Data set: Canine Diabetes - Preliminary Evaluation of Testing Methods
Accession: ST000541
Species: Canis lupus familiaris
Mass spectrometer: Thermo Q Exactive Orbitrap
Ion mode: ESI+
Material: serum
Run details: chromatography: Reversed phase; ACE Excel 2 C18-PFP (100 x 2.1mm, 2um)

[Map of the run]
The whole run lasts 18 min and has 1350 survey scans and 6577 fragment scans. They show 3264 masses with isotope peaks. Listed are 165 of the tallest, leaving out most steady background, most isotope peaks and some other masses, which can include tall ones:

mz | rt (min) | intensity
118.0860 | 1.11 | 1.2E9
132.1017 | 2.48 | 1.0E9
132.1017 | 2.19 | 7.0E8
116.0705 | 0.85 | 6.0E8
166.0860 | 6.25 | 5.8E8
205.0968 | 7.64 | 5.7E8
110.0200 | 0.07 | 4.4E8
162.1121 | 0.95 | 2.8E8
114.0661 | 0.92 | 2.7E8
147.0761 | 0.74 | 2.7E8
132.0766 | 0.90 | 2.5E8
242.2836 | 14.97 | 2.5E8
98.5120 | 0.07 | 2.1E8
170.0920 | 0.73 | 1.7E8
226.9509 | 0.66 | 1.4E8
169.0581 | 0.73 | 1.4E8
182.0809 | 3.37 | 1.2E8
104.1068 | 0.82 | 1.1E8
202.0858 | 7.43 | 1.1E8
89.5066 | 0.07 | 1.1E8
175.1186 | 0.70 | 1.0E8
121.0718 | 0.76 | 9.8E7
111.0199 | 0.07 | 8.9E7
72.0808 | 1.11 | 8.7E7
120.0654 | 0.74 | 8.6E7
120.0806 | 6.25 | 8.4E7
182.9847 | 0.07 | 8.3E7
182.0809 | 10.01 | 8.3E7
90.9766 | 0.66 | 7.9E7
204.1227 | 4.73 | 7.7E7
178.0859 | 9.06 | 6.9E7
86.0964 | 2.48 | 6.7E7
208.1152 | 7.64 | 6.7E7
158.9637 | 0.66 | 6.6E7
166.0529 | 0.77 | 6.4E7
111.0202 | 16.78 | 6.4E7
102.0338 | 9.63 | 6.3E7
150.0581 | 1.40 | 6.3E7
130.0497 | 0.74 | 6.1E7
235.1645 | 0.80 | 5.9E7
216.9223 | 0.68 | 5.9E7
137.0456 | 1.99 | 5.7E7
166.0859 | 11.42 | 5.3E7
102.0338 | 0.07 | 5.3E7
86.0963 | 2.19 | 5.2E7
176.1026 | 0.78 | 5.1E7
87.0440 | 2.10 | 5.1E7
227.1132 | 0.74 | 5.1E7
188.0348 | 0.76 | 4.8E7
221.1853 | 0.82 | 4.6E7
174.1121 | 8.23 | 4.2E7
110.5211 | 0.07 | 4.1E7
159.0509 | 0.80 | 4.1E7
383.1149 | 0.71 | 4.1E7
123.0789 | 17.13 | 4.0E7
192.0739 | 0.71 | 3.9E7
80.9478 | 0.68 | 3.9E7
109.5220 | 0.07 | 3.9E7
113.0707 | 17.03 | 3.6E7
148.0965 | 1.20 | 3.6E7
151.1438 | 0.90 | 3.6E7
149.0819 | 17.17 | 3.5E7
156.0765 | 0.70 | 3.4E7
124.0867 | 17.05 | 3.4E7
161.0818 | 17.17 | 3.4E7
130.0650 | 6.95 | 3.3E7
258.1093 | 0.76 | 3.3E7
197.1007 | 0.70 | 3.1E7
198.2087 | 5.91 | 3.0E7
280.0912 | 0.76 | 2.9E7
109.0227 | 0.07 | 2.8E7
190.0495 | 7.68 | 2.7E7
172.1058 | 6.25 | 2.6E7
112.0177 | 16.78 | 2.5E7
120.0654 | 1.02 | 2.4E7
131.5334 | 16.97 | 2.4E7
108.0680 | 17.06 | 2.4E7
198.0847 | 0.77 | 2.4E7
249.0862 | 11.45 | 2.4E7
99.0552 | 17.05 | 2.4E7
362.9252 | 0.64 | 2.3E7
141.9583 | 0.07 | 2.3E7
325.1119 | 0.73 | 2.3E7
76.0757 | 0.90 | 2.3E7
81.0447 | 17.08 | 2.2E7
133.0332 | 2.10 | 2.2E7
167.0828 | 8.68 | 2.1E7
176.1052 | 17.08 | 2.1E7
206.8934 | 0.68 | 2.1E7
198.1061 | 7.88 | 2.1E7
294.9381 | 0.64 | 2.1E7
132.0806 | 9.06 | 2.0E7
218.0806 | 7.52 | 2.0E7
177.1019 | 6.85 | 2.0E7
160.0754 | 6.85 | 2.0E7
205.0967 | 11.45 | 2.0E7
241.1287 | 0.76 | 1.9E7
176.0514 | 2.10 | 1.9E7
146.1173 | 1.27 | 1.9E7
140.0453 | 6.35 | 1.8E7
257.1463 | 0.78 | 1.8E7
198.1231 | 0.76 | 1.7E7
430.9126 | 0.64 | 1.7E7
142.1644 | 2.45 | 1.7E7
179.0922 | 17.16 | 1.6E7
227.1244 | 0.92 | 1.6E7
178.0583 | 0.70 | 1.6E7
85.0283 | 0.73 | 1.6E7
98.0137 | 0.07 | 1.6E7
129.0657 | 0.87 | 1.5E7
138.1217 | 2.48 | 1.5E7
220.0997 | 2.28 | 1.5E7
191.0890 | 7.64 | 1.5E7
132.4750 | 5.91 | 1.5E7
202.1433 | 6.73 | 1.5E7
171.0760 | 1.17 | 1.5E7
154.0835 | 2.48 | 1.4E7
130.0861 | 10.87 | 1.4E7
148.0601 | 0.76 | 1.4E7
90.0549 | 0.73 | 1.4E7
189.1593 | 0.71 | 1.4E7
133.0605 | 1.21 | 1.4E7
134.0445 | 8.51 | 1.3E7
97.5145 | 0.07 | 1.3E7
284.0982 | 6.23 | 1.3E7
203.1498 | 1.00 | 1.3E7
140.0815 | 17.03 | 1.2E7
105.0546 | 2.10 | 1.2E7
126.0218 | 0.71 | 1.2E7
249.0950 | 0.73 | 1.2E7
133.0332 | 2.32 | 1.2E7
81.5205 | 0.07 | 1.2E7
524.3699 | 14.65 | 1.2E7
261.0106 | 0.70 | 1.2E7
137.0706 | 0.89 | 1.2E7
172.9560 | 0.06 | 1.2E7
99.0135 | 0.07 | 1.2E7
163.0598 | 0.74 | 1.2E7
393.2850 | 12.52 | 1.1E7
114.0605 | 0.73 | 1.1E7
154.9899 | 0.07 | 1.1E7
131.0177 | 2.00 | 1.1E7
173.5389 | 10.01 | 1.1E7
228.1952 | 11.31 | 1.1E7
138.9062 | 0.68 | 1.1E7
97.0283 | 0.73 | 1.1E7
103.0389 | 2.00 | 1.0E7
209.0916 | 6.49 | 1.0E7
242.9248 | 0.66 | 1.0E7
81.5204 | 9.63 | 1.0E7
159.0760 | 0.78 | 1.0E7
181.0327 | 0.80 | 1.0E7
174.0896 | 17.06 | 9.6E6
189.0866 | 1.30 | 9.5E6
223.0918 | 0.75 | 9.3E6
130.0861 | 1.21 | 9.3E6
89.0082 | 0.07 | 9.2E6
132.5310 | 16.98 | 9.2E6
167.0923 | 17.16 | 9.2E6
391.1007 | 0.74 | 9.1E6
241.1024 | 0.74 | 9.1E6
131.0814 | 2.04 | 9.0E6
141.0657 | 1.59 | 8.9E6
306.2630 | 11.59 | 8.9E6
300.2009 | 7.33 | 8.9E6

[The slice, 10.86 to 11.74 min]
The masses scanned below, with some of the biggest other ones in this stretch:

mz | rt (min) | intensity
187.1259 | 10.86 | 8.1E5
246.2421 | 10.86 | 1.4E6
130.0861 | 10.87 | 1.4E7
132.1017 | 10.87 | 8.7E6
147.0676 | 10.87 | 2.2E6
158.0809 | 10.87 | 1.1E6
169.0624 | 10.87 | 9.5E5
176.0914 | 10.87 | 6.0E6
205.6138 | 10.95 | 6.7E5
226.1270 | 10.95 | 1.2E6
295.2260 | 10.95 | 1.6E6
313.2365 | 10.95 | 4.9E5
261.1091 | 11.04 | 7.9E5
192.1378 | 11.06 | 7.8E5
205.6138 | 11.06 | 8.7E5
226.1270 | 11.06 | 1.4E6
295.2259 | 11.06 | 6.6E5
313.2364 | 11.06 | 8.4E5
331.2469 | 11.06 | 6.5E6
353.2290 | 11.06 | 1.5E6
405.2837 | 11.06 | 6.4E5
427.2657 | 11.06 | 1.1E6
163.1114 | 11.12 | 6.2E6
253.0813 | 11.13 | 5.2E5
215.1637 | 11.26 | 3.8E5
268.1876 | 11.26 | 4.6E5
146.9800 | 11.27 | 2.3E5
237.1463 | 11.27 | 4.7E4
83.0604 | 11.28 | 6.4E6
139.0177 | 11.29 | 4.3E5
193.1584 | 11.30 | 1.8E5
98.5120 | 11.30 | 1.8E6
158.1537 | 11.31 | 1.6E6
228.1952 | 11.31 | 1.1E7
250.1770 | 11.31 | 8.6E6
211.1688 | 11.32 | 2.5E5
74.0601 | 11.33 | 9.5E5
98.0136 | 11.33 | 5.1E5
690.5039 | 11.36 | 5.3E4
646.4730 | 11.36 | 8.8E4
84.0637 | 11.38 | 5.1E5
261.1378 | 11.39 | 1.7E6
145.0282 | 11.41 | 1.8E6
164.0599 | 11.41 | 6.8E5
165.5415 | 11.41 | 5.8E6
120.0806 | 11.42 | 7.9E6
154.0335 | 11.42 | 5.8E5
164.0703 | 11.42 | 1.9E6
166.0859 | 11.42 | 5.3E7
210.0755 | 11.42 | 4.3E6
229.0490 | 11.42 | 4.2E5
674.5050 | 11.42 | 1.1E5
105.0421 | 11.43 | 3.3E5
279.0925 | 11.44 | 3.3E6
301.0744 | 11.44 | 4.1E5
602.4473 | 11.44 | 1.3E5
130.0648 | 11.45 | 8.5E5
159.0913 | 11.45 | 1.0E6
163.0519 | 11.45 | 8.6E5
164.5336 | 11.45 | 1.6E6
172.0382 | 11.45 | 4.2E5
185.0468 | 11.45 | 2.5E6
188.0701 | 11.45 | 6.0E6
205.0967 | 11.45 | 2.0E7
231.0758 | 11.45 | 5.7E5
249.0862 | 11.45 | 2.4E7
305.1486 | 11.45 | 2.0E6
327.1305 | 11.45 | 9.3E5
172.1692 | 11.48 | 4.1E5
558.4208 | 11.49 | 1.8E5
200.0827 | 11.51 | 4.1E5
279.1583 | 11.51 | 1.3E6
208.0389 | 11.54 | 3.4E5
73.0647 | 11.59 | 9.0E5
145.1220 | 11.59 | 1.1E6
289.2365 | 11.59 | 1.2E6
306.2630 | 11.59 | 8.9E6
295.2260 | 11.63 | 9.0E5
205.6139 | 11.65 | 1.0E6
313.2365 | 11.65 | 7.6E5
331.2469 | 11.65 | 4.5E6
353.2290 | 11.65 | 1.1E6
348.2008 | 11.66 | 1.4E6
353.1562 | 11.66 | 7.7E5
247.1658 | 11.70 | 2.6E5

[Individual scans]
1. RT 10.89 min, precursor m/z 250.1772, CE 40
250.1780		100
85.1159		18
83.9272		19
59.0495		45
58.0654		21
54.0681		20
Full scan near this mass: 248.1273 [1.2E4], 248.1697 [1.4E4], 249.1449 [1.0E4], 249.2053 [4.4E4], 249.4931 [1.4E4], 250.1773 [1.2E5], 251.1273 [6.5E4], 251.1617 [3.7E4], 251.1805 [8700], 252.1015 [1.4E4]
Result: Best ion formula, uncertain: C13H25NNaO2+. This ion alone may not settle the call.

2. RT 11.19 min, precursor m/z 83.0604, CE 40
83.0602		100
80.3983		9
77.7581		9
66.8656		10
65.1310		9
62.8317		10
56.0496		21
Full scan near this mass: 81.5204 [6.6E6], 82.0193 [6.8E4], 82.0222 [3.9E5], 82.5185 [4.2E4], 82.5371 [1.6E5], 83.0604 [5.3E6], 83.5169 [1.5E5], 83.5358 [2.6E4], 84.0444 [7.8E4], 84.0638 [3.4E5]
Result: Precursor loses HCN to 56.0496. Composition C4H7N2+; not identified further. A better scan would help confirm this.

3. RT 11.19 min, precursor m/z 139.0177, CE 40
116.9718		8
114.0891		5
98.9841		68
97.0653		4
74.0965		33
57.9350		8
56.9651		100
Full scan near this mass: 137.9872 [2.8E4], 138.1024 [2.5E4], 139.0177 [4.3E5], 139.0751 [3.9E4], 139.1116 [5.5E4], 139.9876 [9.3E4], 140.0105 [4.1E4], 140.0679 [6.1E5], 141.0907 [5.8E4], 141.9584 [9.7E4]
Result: Reads as inorganic or metal-containing ion.

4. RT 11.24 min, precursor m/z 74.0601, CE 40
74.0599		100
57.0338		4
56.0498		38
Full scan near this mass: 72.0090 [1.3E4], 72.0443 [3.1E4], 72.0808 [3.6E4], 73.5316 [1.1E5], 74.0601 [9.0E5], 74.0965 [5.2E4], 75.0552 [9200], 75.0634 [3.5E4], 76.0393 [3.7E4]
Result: Precursor loses H2O to 56.0498. [M+H]+ of C3H7NO; best candidate, uncertain: Aminoacetone, CC(=O)CN.
Chance of each structure for C3H7NO [M+H]+:
0.52 Aminoacetone, CC(=O)CN
0.48 none of these

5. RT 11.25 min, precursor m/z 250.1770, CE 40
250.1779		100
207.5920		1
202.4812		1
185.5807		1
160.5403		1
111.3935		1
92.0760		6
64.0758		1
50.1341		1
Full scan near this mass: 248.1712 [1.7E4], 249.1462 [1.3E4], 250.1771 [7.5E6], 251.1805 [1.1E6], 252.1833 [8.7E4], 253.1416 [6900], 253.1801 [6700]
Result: Composition C13H25NNaO2+; not identified further. This ion alone may not settle the call.

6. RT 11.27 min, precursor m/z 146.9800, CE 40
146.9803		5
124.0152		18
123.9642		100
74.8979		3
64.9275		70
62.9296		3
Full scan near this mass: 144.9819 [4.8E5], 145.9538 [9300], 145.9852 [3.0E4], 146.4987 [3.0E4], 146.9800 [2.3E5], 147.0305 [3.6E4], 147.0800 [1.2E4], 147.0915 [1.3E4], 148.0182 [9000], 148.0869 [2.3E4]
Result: Reads as inorganic or metal-containing ion.

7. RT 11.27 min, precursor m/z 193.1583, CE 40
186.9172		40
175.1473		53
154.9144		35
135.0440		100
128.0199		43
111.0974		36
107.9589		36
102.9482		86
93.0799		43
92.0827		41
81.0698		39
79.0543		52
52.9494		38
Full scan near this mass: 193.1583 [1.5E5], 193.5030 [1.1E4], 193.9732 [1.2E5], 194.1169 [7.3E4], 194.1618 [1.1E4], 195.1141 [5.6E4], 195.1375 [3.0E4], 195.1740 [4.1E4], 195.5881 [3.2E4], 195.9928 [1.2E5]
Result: Precursor loses H2O to 175.1473. Composition C13H21O+; not identified further. A better scan would help confirm this. Some main peaks are unassigned, so the spectrum may be mixed.

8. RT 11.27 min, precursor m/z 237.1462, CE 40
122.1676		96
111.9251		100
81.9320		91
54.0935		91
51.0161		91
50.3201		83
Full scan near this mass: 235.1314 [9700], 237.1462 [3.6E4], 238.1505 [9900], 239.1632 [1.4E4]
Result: Composition C12H22NaO3+; not identified further. This ion alone may not settle the call. Some main peaks are unassigned, so the spectrum may be mixed.

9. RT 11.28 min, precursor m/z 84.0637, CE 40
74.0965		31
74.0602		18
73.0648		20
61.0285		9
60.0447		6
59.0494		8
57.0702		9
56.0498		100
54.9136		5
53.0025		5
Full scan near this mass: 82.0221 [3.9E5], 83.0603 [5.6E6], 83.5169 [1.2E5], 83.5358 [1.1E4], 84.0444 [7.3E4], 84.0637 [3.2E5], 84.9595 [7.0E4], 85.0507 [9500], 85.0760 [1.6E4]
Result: Likely formula C4H6N2 ([M+H]+, ion C4H7N2+). The selected precursor is its M+1 isotope peak.

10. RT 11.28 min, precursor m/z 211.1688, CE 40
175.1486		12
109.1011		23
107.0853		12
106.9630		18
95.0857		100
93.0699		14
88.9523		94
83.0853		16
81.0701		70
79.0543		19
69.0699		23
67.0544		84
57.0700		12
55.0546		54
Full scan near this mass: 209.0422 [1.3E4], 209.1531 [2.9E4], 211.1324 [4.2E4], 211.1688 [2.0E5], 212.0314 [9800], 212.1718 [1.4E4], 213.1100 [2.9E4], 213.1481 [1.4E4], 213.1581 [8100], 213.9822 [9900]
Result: Composition C13H23O2+; not identified further.

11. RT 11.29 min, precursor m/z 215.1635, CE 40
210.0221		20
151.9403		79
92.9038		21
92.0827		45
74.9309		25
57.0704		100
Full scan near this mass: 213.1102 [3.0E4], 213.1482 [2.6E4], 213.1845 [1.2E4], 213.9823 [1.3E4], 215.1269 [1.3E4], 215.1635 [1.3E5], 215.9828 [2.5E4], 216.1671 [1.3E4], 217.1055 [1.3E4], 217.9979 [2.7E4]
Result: Best ion formula, uncertain: C12H23O3+. Some main peaks are unassigned, so the spectrum may be mixed.

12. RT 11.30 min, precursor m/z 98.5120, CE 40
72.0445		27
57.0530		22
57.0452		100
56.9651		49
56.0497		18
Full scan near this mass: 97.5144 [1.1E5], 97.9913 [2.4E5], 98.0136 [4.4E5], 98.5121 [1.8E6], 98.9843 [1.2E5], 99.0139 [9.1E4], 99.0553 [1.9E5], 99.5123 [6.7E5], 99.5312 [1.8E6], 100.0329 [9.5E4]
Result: No formula scored well. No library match.

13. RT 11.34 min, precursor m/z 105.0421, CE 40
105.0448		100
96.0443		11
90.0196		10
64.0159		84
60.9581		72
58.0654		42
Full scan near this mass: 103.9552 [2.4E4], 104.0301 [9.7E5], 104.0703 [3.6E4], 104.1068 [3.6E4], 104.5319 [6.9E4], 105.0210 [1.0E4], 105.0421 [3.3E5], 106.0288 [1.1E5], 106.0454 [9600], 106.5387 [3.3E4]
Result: No formula scored well. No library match.

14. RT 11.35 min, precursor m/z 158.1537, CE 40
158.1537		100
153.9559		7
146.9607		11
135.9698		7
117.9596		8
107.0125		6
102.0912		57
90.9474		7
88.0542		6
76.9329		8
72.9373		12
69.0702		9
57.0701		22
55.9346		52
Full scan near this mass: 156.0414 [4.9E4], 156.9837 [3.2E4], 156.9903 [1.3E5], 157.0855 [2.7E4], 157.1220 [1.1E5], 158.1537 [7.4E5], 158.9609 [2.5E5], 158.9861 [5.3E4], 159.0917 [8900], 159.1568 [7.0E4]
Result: Precursor loses C4H8 to 102.0912. Composition C9H20NO+; not identified further.

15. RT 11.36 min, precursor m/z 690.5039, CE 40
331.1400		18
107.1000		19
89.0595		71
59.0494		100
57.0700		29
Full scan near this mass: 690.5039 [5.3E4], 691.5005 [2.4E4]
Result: Tentative formulas, best first: C37H73NO8P+, score 0.33. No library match.

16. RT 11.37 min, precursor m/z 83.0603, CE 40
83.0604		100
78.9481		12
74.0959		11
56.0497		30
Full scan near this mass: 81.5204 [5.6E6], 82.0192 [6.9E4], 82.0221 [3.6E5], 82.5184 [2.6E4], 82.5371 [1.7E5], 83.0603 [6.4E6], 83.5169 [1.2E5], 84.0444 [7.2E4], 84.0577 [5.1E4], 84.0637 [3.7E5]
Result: Precursor loses HCN to 56.0497. Likely formula C4H6N2 ([M+H]+, ion C4H7N2+).
Chance of each structure for C4H6N2 [M+H]+:
0.41 Fomepizole, Cc1cn[nH]c1
0.14 1-Methylimidazole, Cn1ccnc1
0.07 4-methylimidazole, Cc1cnc[nH]1
0.38 none of these

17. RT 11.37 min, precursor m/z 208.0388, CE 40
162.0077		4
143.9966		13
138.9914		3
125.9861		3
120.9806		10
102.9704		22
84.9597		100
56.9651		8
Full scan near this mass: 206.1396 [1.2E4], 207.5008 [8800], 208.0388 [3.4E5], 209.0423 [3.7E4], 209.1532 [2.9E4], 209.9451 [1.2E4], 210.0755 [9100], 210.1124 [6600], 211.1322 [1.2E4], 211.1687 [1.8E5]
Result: Reads as inorganic or metal-containing ion.

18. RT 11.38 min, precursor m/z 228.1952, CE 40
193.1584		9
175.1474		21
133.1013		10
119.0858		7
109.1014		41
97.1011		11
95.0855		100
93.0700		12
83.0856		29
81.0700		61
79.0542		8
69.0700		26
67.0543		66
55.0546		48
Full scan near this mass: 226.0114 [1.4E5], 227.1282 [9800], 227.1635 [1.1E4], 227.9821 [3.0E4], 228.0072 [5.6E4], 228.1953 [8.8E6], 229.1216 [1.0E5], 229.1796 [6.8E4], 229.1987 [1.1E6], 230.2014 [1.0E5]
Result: Composition C13H26NO2+; not identified further.

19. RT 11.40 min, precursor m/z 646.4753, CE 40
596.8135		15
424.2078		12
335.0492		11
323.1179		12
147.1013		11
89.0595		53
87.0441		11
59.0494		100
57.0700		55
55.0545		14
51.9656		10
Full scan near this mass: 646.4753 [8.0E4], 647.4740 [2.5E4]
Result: No formula scored well. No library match.

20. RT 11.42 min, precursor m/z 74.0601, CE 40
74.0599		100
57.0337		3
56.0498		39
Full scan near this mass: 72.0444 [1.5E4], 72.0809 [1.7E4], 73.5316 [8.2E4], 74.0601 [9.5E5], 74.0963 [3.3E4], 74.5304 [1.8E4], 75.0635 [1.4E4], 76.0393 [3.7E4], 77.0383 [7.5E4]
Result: Precursor loses H2O to 56.0498. Likely formula C3H7NO ([M+H]+, ion C3H8NO+).
Chance of each structure for C3H7NO [M+H]+:
0.24 Aminoacetone, CC(=O)CN
0.06 Acetone oxime, CC(C)=NO
0.03 N-Methylacetamide, CNC(C)=O
0.03 3-Aminopropanal, NCCC=O
0.64 none of these

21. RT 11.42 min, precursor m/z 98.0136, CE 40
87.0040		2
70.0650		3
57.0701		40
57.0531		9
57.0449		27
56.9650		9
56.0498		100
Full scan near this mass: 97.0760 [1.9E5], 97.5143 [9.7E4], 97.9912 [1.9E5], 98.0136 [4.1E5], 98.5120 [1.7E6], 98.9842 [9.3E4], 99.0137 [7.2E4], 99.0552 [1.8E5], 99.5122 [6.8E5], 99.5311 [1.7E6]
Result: No formula scored well. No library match. The spectrum may be mixed.

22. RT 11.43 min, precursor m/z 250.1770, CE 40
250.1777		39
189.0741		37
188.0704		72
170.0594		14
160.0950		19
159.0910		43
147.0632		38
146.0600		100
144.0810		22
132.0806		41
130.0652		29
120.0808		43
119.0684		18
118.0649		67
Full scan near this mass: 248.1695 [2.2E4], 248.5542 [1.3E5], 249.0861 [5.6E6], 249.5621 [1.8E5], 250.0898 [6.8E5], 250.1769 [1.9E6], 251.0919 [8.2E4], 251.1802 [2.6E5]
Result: Composition C13H25NNaO2+; not identified further. This ion alone may not settle the call. Some main peaks are unassigned, so the spectrum may be mixed.

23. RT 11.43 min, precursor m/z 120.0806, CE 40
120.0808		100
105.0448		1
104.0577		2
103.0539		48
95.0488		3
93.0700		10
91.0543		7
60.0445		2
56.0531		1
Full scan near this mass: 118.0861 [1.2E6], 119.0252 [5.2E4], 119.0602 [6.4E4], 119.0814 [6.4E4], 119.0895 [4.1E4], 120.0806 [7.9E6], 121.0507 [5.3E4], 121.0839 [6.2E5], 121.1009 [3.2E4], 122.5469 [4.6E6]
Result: Composition C8H10N+; not identified further.

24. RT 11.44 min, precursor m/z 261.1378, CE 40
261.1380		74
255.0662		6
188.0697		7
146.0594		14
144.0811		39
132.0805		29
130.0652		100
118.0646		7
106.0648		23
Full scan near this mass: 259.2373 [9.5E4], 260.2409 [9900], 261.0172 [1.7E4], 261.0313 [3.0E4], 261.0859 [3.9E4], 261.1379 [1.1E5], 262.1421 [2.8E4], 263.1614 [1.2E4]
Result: Likely formula C18H16N2 ([M+H]+, ion C18H17N2+).
Chance of each structure for C18H16N2 [M+H]+:
0.14 C1=Nc2ccccc2C2C3CC(Nc4ccccc43)C12
0.05 2-(1,2-dihydroquinolin-2-yl)-1,2-dihydroquinoline, C1=CC(C2C=Cc3ccccc3N2)Nc2ccccc21
0.81 none of these

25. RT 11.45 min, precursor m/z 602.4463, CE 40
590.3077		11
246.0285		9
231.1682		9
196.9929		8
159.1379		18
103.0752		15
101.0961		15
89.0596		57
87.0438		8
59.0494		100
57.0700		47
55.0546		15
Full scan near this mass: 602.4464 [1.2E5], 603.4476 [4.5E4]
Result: Likely formula C29H60O11 ([M+NH4]+, ion C29H64NO11+). Class: Organooxygen compounds.

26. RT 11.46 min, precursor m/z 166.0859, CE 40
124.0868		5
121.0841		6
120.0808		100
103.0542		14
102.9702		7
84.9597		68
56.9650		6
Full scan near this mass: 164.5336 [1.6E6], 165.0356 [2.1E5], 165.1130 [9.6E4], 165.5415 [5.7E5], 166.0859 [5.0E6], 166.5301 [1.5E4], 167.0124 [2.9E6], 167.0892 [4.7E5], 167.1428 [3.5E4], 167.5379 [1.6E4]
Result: Likely formula C9H11NO2 ([M+H]+, ion C9H12NO2+).
Chance of each structure for C9H11NO2 [M+H]+:
0.42 Phenylalanine, NC(Cc1ccccc1)C(=O)O
0.58 none of these

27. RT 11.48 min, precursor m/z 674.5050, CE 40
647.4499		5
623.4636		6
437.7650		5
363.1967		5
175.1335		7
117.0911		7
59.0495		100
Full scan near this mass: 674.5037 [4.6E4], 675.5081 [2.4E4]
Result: PPG (11), CC(O)COC(C)COC(C)COC(C)COC(C)COC(C)COC(C)COC(C)COC(C)COC(C)COC(C)CO; C33H68O12, [M+NH4]+. No standard was run. Class: Organooxygen compounds.
Chance of each structure for C33H68O12 [M+NH4]+:
0.90 PPG (11), CC(O)COC(C)COC(C)COC(C)COC(C)COC(C)COC(C)COC(C)COC(C)COC(C)COC(C)CO
0.10 none of these

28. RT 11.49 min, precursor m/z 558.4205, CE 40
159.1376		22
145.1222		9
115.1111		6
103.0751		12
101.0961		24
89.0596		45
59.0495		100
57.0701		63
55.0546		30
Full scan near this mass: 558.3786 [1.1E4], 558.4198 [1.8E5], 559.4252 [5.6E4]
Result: Likely formula C27H56O10 ([M+NH4]+, ion C27H60NO10+).

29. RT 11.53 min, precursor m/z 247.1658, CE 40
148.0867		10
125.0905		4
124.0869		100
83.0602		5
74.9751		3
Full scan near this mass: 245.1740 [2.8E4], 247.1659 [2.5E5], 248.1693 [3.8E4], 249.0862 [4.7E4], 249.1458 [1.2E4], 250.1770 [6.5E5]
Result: Composition C12H19N6+; not identified further.

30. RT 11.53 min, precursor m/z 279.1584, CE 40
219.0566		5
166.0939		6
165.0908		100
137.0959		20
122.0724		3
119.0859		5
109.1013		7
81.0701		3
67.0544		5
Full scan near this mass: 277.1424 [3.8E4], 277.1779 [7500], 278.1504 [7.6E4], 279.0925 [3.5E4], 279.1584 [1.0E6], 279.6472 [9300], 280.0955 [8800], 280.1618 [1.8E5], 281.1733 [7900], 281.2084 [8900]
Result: Composition C16H23O4+; not identified further.

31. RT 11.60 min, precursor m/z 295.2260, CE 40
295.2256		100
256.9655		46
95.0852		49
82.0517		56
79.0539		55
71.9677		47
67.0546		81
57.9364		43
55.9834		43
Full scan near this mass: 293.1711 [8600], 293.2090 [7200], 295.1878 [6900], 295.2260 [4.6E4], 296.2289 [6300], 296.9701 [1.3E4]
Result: Composition C18H31O3+; not identified further. A better scan would help confirm this.

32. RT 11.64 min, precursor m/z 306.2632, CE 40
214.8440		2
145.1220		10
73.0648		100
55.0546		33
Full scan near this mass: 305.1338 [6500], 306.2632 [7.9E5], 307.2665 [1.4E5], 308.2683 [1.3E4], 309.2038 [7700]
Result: Best ion formula, uncertain: C16H36NO4+.

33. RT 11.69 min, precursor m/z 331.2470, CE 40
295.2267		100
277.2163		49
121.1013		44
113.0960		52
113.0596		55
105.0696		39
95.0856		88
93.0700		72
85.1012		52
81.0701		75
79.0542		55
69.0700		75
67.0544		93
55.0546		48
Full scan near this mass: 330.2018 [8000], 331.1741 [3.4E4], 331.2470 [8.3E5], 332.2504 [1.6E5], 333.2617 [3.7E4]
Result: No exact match. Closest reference: FA 18:1;O2 ([M+H]+ 315.2530), shifted by +15.9949 (+O). 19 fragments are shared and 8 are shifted. That gives C18H34O5 ([M+H]+). The scaffold is a hypothesis.

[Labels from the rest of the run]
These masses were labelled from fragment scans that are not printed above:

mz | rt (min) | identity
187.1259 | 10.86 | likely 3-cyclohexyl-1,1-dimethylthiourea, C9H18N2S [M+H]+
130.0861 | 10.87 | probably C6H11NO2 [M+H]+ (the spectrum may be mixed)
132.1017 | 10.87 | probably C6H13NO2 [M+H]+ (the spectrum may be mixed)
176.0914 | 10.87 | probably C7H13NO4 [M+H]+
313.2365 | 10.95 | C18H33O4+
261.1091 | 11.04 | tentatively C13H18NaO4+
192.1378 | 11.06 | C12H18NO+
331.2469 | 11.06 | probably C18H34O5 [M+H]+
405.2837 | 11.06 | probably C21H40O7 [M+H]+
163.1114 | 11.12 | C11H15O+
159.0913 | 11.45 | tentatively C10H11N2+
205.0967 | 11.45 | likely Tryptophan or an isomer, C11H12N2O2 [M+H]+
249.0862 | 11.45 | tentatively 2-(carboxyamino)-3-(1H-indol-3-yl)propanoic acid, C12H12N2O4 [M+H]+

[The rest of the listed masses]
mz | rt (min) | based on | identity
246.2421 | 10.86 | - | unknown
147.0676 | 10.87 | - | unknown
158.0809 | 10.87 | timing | probably [M+H-H2O]+ of the molecule that gives 176.0914 (C7H13NO4)
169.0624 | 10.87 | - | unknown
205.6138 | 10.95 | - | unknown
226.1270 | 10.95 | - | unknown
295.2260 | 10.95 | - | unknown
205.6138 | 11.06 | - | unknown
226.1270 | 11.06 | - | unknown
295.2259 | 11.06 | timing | probably [M+H-2H2O]+ of the molecule that gives 331.2469 (C18H34O5)
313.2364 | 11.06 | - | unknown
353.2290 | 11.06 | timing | probably [M+Na]+ of the molecule that gives 331.2469 (C18H34O5)
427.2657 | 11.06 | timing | probably [M+Na]+ of the molecule that gives 405.2837 (C21H40O7)
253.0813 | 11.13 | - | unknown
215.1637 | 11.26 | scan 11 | tentatively C12H23O3+ (the spectrum may be mixed)
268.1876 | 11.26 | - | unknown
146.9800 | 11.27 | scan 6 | probably an inorganic or metal-containing ion
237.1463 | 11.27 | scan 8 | probably C12H22NaO3+ (the spectrum may be mixed)
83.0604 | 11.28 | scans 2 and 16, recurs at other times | probably C4H6N2 [M+H]+ (perhaps background, or a peak's tail)
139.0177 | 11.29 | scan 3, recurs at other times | probably an inorganic or metal-containing ion (perhaps background, or a peak's tail)
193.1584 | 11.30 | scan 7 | probably C13H21O+ (the spectrum may be mixed)
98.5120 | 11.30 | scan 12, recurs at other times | unknown (perhaps background, or a peak's tail)
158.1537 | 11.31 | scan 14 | probably C9H20NO+
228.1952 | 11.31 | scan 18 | C13H26NO2+
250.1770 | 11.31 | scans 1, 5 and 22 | tentatively C13H25NNaO2+
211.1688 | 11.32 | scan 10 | C13H23O2+
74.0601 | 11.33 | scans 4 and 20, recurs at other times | tentatively Aminoacetone, C3H7NO [M+H]+ (perhaps background, or a peak's tail)
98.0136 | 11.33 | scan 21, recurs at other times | unknown (perhaps background, or a peak's tail)
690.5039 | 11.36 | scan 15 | unknown
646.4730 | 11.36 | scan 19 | unknown
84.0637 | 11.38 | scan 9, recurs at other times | perhaps an isotope peak of C4H7N2+ (perhaps background, or a peak's tail)
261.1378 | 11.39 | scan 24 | probably C18H16N2 [M+H]+
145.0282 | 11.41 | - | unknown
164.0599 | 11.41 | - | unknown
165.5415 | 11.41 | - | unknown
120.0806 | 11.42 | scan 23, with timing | C8H10N+, probably an in-source fragment of the molecule that gives 166.0859 (C9H11NO2)
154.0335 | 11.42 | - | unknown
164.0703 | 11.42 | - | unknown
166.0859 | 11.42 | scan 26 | probably C9H11NO2 [M+H]+
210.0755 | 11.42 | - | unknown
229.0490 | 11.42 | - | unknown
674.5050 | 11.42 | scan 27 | PPG (11), C33H68O12 [M+NH4]+, usually a lab contaminant
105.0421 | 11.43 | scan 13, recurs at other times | unknown (perhaps background, or a peak's tail)
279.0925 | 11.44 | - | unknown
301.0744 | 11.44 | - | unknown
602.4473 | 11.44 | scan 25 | probably C29H60O11 [M+NH4]+
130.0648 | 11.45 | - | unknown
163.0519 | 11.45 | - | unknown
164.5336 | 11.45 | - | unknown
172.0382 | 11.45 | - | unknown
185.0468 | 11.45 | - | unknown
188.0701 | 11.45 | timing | probably [M+H-NH3]+ of the molecule that gives 205.0967 (likely Tryptophan or an isomer)
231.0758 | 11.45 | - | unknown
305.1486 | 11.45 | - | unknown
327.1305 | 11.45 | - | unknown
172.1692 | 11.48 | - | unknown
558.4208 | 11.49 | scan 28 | probably C27H56O10 [M+NH4]+
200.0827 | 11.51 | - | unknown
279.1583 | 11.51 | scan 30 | C16H23O4+
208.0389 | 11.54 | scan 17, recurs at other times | probably an inorganic or metal-containing ion (perhaps background, or a peak's tail)
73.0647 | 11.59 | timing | probably an in-source fragment of the molecule that gives 306.2630 (tentatively C16H36NO4+)
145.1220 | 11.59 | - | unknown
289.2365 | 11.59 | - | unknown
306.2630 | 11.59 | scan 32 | tentatively C16H36NO4+
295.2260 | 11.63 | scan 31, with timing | C18H31O3+, probably an in-source fragment of the molecule that gives 331.2469 (C18H34O5)
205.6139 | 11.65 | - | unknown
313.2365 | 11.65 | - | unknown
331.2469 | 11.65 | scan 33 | probably C18H34O5 [M+H]+
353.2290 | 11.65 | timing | probably [M+Na]+ of the molecule that gives 331.2469 (C18H34O5)
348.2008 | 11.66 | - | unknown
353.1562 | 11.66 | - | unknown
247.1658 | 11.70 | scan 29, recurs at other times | C12H19N6+ (perhaps background, or a peak's tail)

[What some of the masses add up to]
- At 10.87 min, 2 masses probably come from one molecule, C7H13NO4: 176.0914 [M+H]+ and 158.0809 [M+H-H2O]+.
- At 11.06 min, 3 masses probably come from one molecule, C18H34O5: 331.2469 [M+H]+, 353.2290 [M+Na]+ and 295.2259 [M+H-2H2O]+.
- At 11.06 min, 2 masses probably come from one molecule, C21H40O7: 405.2837 [M+H]+ and 427.2657 [M+Na]+.
- At 11.42 min, 2 masses probably come from one molecule, C9H11NO2: 166.0859 [M+H]+ and 120.0806 fragment.
- At 11.45 min, 2 masses probably come from one molecule, likely Tryptophan or an isomer (C11H12N2O2): 205.0967 [M+H]+ and 188.0701 [M+H-NH3]+.
- At 11.65 min, 3 masses probably come from one molecule, C18H34O5: 331.2469 [M+H]+, 353.2290 [M+Na]+ and 295.2260 fragment.